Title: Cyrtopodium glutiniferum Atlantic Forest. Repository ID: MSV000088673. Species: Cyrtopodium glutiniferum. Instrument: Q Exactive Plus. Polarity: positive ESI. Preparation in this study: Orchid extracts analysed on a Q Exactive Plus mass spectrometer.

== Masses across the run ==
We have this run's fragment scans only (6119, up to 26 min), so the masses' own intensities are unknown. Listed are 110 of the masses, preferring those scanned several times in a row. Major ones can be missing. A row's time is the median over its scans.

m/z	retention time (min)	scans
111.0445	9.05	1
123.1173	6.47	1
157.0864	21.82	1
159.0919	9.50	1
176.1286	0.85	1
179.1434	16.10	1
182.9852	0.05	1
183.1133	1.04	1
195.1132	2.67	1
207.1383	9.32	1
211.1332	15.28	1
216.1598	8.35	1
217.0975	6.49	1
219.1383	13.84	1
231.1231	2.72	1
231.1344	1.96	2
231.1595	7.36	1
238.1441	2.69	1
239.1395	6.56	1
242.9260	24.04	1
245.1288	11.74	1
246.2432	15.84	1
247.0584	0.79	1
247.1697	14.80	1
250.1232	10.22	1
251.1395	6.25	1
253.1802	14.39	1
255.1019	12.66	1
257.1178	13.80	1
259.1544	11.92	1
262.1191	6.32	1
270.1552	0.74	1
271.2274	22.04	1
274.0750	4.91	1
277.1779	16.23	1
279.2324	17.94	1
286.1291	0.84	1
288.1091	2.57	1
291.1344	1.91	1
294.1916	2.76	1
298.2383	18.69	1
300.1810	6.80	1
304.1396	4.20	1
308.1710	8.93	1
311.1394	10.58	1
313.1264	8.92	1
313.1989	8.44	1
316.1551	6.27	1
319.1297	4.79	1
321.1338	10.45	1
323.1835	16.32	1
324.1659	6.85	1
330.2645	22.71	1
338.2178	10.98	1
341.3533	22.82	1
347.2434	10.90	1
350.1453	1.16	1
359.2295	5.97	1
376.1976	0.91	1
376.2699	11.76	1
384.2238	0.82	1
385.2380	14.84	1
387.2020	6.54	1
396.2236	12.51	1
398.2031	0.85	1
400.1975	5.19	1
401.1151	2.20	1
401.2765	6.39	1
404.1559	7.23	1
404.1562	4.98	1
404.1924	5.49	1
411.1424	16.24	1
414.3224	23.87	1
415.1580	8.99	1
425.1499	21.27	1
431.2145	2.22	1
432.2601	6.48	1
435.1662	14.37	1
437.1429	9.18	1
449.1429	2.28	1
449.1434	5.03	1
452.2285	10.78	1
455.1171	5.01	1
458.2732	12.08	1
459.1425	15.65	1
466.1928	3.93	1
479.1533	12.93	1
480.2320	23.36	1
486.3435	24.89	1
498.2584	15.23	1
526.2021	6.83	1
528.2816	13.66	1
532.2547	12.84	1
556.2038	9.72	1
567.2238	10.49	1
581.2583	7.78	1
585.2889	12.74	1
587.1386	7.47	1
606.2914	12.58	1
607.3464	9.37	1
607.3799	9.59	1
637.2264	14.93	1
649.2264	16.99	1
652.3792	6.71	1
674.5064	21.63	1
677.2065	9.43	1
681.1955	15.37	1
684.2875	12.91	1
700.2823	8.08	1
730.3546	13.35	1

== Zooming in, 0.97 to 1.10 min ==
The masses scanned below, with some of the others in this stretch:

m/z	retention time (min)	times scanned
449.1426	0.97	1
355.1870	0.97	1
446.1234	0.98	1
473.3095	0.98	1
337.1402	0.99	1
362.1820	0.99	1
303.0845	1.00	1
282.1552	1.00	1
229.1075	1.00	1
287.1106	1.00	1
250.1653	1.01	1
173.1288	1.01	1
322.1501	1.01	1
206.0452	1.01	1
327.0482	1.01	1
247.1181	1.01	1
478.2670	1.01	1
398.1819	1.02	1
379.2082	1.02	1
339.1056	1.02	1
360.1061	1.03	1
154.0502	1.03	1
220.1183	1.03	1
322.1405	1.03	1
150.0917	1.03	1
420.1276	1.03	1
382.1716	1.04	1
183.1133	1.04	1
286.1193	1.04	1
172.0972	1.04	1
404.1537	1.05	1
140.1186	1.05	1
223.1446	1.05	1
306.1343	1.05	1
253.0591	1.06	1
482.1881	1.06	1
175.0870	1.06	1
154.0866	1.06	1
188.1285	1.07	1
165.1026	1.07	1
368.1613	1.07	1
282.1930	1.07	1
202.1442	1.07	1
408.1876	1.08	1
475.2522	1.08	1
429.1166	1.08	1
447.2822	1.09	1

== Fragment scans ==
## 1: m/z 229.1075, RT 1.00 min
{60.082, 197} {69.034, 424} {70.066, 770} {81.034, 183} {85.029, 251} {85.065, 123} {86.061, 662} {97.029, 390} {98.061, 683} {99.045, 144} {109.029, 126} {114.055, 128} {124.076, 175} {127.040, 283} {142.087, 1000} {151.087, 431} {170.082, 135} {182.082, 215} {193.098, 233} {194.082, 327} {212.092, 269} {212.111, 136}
Small ions: 170.082 C8H12NO3+, 151.087 C8H11N2O+, 127.040 C6H7O3+, 124.076 C7H10NO+, 109.029 C6H5O2+, 99.045 C5H7O2+, 98.061 C5H8NO+, 97.029 C5H5O2+, 86.061 C4H8NO+, 85.065 C5H9O+, 85.029 C4H5O2+, 81.034 C5H5O+, 70.066 C4H8N+, 69.034 C4H5O+. Formula: undetermined. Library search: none.

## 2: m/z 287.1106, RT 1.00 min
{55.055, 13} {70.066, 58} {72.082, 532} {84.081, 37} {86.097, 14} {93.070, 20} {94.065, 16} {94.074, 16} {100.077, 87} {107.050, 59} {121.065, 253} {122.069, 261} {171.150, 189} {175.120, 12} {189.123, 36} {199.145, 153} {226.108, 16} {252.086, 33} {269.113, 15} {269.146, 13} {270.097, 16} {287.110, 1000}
Small ions: 121.065 C8H9O+, 107.050 C7H7O+, 100.077 C5H10NO+, 84.081 C5H10N+, 72.082 C4H10N+, 70.066 C4H8N+. Formula: undetermined. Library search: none.

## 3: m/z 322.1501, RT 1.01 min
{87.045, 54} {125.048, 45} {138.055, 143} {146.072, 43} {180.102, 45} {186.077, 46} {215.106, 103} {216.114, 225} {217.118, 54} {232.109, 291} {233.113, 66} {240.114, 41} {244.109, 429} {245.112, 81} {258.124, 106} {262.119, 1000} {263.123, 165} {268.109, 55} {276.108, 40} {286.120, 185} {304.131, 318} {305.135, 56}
Small ions: 87.045 C4H7O2+. Formula: undetermined. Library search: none.

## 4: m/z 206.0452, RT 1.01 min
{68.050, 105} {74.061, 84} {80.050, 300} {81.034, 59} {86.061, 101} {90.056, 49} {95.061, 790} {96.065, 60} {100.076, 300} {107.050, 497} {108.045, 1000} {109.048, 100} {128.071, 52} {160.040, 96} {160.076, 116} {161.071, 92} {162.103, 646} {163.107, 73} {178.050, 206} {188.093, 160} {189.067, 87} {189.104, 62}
Ion formula C10H8NO4+; adduct and structure open.

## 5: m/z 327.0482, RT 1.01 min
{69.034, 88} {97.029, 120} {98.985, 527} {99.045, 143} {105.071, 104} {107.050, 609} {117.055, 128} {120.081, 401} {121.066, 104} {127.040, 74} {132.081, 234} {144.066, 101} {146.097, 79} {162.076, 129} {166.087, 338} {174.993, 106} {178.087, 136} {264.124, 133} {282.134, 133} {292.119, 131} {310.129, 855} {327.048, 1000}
Small ions: 144.066 C6H10NO3+, 127.040 C6H7O3+, 121.066 C8H9O+, 120.081 C8H10N+, 117.055 C5H9O3+, 107.050 C7H7O+, 105.071 C8H9+, 99.045 C5H7O2+, 97.029 C5H5O2+, 69.034 C4H5O+. Formula: undetermined. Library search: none.

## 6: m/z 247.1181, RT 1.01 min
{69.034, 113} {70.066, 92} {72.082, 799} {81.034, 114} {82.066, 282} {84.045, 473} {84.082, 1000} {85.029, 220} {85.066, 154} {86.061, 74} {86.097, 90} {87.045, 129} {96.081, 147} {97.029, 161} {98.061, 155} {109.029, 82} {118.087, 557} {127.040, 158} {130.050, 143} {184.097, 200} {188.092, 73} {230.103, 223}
Mass differences fit C6H10O5 to 85.066. Small ions: 127.040 C6H7O3+, 118.087 C5H12NO2+, 98.061 C5H8NO+, 97.029 C5H5O2+, 96.081 C6H10N+, 87.045 C4H7O2+, 86.097 C5H12N+, 86.061 C4H8NO+, 85.066 C5H9O+, 85.029 C4H5O2+, 84.082 C5H10N+, 84.045 C4H6NO+, 82.066 C5H8N+, 81.034 C5H5O+, 72.082 C4H10N+, 70.066 C4H8N+. Formula: undetermined. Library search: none.

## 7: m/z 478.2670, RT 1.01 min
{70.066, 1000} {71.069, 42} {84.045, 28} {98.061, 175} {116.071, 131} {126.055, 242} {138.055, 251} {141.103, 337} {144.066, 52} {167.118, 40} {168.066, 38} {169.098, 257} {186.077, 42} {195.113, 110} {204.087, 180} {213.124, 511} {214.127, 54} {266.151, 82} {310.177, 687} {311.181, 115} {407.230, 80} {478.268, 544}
Tentatively CC(N)C(=O)N1CCCC1C(=O)N1CCCC1C(=O)N1CCCC1C(=O)N1CCCC1C(=O)O or a related isomer (C23H35N5O6, [M+H]+). Likely class: Polypeptides.
Peak formulas, by exact mass:
  478.268 = C23H36N5O6+ (precursor)
  407.230 = C20H31N4O5+ (C3H5NO lost)
  310.177 = C15H24N3O4+
  266.151 = C13H20N3O3+
  213.124 = C10H17N2O3+
  204.087 = C8H14NO5+
  195.113 = C10H15N2O2+
  186.077 = C8H12NO4+
  169.098 = C8H13N2O2+
  144.066 = C6H10NO3+
  141.103 = C7H13N2O+
  138.055 = C7H8NO2+
  126.055 = C6H8NO2+
  116.071 = C5H10NO2+
  98.061 = C5H8NO+
  70.066 = C4H8N+
Ranked candidates for C23H35N5O6 [M+H]+:
  0.43 CC(N)C(=O)N1CCCC1C(=O)N1CCCC1C(=O)N1CCCC1C(=O)N1CCCC1C(=O)O
  0.57 not listed

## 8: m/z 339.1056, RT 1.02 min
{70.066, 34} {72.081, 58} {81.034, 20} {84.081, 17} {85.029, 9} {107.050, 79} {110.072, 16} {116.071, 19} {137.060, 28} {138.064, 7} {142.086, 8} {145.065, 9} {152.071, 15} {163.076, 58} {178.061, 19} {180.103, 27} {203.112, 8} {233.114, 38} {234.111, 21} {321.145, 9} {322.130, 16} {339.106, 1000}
Small ions: 116.071 C5H10NO2+, 110.072 C5H8N3+, 107.050 C7H7O+, 85.029 C4H5O2+, 84.081 C5H10N+, 81.034 C5H5O+, 72.081 C4H10N+, 70.066 C4H8N+. Formula: undetermined. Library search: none.

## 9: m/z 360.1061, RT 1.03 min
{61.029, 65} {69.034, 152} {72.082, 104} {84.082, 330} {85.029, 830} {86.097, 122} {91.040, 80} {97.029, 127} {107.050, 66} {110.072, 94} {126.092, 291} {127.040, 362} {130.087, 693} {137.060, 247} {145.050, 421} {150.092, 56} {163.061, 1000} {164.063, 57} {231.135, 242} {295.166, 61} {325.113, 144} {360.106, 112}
Small ions: 150.092 C9H12NO+, 130.087 C6H12NO2+, 127.040 C6H7O3+, 126.092 C7H12NO+, 110.072 C5H8N3+, 107.050 C7H7O+, 97.029 C5H5O2+, 91.040 C3H7O3+, 86.097 C5H12N+, 85.029 C4H5O2+, 84.082 C5H10N+, 72.082 C4H10N+, 69.034 C4H5O+. Candidate ion formulas, none certain: C16H19NNaO7+, score 0.34; C11H23NO10P+, score 0.21. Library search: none.

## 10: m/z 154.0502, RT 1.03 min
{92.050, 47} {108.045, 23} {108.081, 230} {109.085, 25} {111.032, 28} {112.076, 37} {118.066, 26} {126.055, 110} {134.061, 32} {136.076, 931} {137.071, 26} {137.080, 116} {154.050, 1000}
Likely formula C7H7NO3 ([M+H]+, ion C7H8NO3+).

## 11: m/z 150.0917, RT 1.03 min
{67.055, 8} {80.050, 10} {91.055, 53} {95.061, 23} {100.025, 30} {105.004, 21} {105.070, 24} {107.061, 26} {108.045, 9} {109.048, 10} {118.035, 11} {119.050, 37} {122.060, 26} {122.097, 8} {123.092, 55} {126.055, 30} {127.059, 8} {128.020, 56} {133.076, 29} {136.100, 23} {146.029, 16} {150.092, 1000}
Ion formula C9H12NO+; adduct and structure open.

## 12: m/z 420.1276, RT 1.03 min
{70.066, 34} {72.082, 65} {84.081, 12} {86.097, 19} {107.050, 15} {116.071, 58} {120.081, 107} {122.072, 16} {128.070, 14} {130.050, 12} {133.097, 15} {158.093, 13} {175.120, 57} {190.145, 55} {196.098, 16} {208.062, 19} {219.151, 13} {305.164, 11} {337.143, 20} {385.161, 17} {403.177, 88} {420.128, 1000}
Tentatively CC(C)(COC1OC(CO)C(O)C(O)C1O)C(O)C(=O)NCCC(=O)O or a related isomer (C15H27NO10, [M+K]+). Likely class: Fatty Acyls. This ion alone may not settle the call.
Peak formulas, by exact mass:
  420.128 = C15H27KNO10+ (precursor)
  208.062 = C10H10NO4+
  196.098 = C10H14NO3+
  190.145 = C9H20NO3+
  130.050 = C5H8NO3+
  120.081 = C8H10N+
  116.071 = C5H10NO2+
  107.050 = C7H7O+
  86.097 = C5H12N+
  84.081 = C5H10N+
  72.082 = C4H10N+
  70.066 = C4H8N+

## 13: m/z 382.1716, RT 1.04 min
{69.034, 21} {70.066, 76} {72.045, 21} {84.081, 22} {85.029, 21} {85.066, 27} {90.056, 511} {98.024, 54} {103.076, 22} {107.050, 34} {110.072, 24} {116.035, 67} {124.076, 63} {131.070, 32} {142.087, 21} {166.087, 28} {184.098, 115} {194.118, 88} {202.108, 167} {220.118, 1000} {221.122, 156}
Comes out with scan 12, and together they fit one molecule, C15H27NO10, as [M+K]+ there and [M+H]+ here. Tentatively CC(C)(COC1OC(CO)C(O)C(O)C1O)C(O)C(=O)NCCC(=O)O or a related isomer (C15H27NO10, [M+H]+).
Peak formulas, by exact mass:
  220.118 = C9H18NO5+
  202.108 = C9H16NO4+
  194.118 = C11H16NO2+
  184.098 = C9H14NO3+
  124.076 = C7H10NO+
  116.035 = C4H6NO3+
  98.024 = C4H4NO2+
  90.056 = C3H8NO2+
  70.066 = C4H8N+
Ranked candidates for C15H27NO10 [M+H]+:
  0.23 CC(C)(COC1OC(CO)C(O)C(O)C1O)C(O)C(=O)NCCC(=O)O
  0.77 not listed

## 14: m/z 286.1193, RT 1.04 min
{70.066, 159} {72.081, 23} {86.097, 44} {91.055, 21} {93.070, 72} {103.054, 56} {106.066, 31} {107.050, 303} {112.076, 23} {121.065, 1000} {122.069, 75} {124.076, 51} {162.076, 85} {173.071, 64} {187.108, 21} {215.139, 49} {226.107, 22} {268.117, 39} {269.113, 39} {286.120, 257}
Best ion formula, uncertain: C15H16N3O3+.
Peak formulas, by exact mass:
  286.120 = C15H16N3O3+ (precursor)
  124.076 = C7H10NO+
  121.065 = C8H9O+
  107.050 = C7H7O+
  103.054 = C8H7+
  93.070 = C7H9+
  70.066 = C4H8N+

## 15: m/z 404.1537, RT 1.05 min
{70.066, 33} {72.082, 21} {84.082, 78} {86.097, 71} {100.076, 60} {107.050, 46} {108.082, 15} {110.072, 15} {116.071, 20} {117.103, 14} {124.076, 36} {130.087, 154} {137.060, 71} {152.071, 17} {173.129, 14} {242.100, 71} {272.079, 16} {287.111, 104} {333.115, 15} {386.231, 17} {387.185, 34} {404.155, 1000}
Comes out with scan 12, and together they fit one molecule, C15H27NO10, as [M+K]+ there and [M+Na]+ here. Tentatively CC(C)(COC1OC(CO)C(O)C(O)C1O)C(O)C(=O)NCCC(=O)O or a related isomer (C15H27NO10, [M+Na]+). This ion alone may not settle the call.
Peak formulas, by exact mass:
  404.155 = C15H27NNaO10+ (precursor)
  242.100 = C9H17NNaO5+
  152.071 = C8H10NO2+
  137.060 = C8H9O2+
  130.087 = C6H12NO2+
  124.076 = C7H10NO+
  116.071 = C5H10NO2+
  108.082 = C7H10N+
  107.050 = C7H7O+
  100.076 = C5H10NO+
  86.097 = C5H12N+
  84.082 = C5H10N+
  72.082 = C4H10N+
  70.066 = C4H8N+

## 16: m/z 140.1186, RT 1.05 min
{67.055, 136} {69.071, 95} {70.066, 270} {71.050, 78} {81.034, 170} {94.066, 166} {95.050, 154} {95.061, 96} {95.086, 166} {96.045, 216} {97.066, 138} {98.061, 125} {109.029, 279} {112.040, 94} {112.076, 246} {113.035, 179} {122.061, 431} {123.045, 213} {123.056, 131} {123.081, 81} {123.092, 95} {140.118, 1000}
Likely formula C7H13N3 ([M+H]+, ion C7H14N3+).

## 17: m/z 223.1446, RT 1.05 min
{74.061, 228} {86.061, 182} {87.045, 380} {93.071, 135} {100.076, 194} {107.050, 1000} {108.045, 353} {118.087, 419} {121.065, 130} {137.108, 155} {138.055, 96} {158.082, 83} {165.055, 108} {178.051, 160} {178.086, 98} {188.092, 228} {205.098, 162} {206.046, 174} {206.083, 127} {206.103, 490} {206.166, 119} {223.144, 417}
Best ion formula, uncertain: C12H19N2O2+.
Peak formulas, by exact mass:
  223.144 = C12H19N2O2+ (precursor)
  138.055 = C7H8NO2+ (C5H11N lost)
  137.108 = C8H13N2+ (C4H6O2 lost)
  121.065 = C8H9O+
  118.087 = C5H12NO2+
  108.045 = C6H6NO+
  107.050 = C7H7O+
  100.076 = C5H10NO+
  93.071 = C7H9+
  87.045 = C4H7O2+
  86.061 = C4H8NO+
  74.061 = C3H8NO+

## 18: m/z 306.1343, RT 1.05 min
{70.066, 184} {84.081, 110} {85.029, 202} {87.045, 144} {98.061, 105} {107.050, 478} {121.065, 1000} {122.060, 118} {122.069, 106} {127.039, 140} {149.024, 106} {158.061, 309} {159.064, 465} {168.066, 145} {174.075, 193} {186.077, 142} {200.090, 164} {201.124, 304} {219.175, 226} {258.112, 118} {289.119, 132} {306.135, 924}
Best ion formula, uncertain: C16H20NO5+.
Peak formulas, by exact mass:
  306.135 = C16H20NO5+ (precursor)
  186.077 = C8H12NO4+
  168.066 = C8H10NO3+
  158.061 = C10H8NO+
  149.024 = C8H5O3+
  127.039 = C6H7O3+
  122.060 = C7H8NO+
  121.065 = C8H9O+
  107.050 = C7H7O+
  98.061 = C5H8NO+
  87.045 = C4H7O2+
  85.029 = C4H5O2+
  84.081 = C5H10N+
  70.066 = C4H8N+
Ranked candidates for C16H19NO5 [M+H]+:
  0.12 Jiangrine A, O=Cc1ccc(C(O)C(O)CO)n1CCc1ccc(O)cc1
  0.88 not listed

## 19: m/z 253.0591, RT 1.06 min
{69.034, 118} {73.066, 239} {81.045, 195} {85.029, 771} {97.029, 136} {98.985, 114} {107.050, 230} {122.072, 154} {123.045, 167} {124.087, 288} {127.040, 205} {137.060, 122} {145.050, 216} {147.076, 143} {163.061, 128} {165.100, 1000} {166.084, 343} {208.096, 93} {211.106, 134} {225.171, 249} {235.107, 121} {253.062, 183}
Small ions: 127.040 C6H7O3+, 124.087 C6H10N3+, 123.045 C7H7O2+, 122.072 C6H8N3+, 107.050 C7H7O+, 97.029 C5H5O2+, 85.029 C4H5O2+, 81.045 C4H5N2+, 73.066 C4H9O+, 69.034 C4H5O+. Formula: undetermined. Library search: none.

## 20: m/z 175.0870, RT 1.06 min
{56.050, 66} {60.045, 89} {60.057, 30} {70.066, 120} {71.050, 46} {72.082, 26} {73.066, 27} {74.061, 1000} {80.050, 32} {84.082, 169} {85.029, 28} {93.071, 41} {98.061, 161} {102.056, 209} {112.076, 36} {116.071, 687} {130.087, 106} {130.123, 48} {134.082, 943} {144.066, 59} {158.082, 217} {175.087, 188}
Ion formula C10H11N2O+; adduct and structure open. This ion alone may not settle the call. Some main peaks are unassigned, so the spectrum may be mixed.

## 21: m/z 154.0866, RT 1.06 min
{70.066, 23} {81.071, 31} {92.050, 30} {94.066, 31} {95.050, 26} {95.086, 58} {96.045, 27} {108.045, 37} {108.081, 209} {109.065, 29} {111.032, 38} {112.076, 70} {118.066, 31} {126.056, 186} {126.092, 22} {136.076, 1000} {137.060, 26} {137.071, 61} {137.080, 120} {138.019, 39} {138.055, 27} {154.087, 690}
Ion formula C8H12NO2+; adduct and structure open.
Peak formulas, by exact mass:
  154.087 = C8H12NO2+ (precursor)
  136.076 = C8H10NO+ (H2O lost)
  126.056 = C6H8NO2+ (C2H4 lost)
  112.076 = C6H10NO+ (C2H2O lost)
  108.081 = C7H10N+ (CH2O2 lost)
  95.086 = C7H11+ (CHNO2 lost)

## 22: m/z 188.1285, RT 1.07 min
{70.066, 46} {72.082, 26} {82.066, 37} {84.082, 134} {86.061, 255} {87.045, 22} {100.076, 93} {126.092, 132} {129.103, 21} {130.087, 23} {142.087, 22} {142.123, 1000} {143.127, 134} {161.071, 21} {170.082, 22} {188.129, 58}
[M+H]+ of C9H17NO3; probably 4-methyl-2-(2-oxopropylamino)pentanoic acid, CC(=O)CNC(CC(C)C)C(=O)O or a near isomer. Likely class: Carboxylic acids and derivatives.
Peak formulas, by exact mass:
  188.129 = C9H18NO3+ (precursor)
  142.123 = C8H16NO+ (CH2O2 lost)
  126.092 = C7H12NO+ (C2H6O2 lost)
  100.076 = C5H10NO+ (C4H8O2 lost)
  86.061 = C4H8NO+
  84.082 = C5H10N+
  70.066 = C4H8N+

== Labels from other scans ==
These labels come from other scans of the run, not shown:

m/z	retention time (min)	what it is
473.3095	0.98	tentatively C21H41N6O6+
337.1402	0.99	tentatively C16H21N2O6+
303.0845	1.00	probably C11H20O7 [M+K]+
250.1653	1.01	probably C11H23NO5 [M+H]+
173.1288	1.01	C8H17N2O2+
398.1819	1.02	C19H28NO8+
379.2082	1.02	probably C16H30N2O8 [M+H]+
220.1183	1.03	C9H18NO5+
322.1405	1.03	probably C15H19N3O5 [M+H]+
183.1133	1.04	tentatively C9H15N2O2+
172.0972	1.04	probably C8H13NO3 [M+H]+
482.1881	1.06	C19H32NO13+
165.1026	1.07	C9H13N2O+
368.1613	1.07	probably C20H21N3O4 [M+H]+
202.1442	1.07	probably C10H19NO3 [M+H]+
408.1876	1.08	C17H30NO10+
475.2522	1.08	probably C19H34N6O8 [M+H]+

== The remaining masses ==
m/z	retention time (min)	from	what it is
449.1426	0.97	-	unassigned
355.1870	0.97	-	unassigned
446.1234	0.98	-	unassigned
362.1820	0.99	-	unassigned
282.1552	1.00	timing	probably [M+NH4]+ of the molecule that gives 303.0845 (C11H20O7)
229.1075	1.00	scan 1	unassigned
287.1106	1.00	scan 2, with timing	probably [M+Na]+ of the molecule that gives 303.0845 (C11H20O7)
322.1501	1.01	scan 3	unassigned
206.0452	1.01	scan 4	probably C10H8NO4+
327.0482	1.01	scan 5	unassigned
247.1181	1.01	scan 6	unassigned
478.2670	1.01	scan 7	tentatively CC(N)C(=O)N1CCCC1C(=O)N1CCCC1C(=O)N1CCCC1C(=O)N1CCCC1C(=O)O or an isomer, C23H35N5O6 [M+H]+
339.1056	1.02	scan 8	unassigned
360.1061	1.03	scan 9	unassigned
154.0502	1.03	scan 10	probably C7H7NO3 [M+H]+
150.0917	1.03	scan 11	probably C9H12NO+
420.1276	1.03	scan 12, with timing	probably [M+K]+ of the molecule that gives 382.1716 (C15H27NO10)
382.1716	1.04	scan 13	tentatively CC(C)(COC1OC(CO)C(O)C(O)C1O)C(O)C(=O)NCCC(=O)O or an isomer, C15H27NO10 [M+H]+
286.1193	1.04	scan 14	tentatively C15H16N3O3+
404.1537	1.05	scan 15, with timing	probably [M+Na]+ of the molecule that gives 382.1716 (C15H27NO10)
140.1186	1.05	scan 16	probably C7H13N3 [M+H]+
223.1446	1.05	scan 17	tentatively C12H19N2O2+
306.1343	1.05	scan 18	tentatively C16H20NO5+
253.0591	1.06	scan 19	unassigned
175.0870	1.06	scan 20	probably C10H11N2O+ (the spectrum may be mixed)
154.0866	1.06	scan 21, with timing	probably [M+H-H2O]+ of the molecule that gives 172.0972 (C8H13NO3)
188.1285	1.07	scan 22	likely 4-methyl-2-(2-oxopropylamino)pentanoic acid or an isomer, C9H17NO3 [M+H]+
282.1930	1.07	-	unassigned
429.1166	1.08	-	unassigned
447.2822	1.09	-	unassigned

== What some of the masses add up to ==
- At 1.00 min, 3 masses probably come from one molecule, C11H20O7: 303.0845 [M+K]+, 287.1106 [M+Na]+ and 282.1552 [M+NH4]+.
- At 1.04 min, 3 masses probably come from one molecule, tentatively CC(C)(COC1OC(CO)C(O)C(O)C1O)C(O)C(=O)NCCC(=O)O or an isomer (C15H27NO10): 382.1716 [M+H]+, 404.1537 [M+Na]+ and 420.1276 [M+K]+.
- At 1.04 min, 2 masses probably come from one molecule, C8H13NO3: 172.0972 [M+H]+ and 154.0866 [M+H-H2O]+.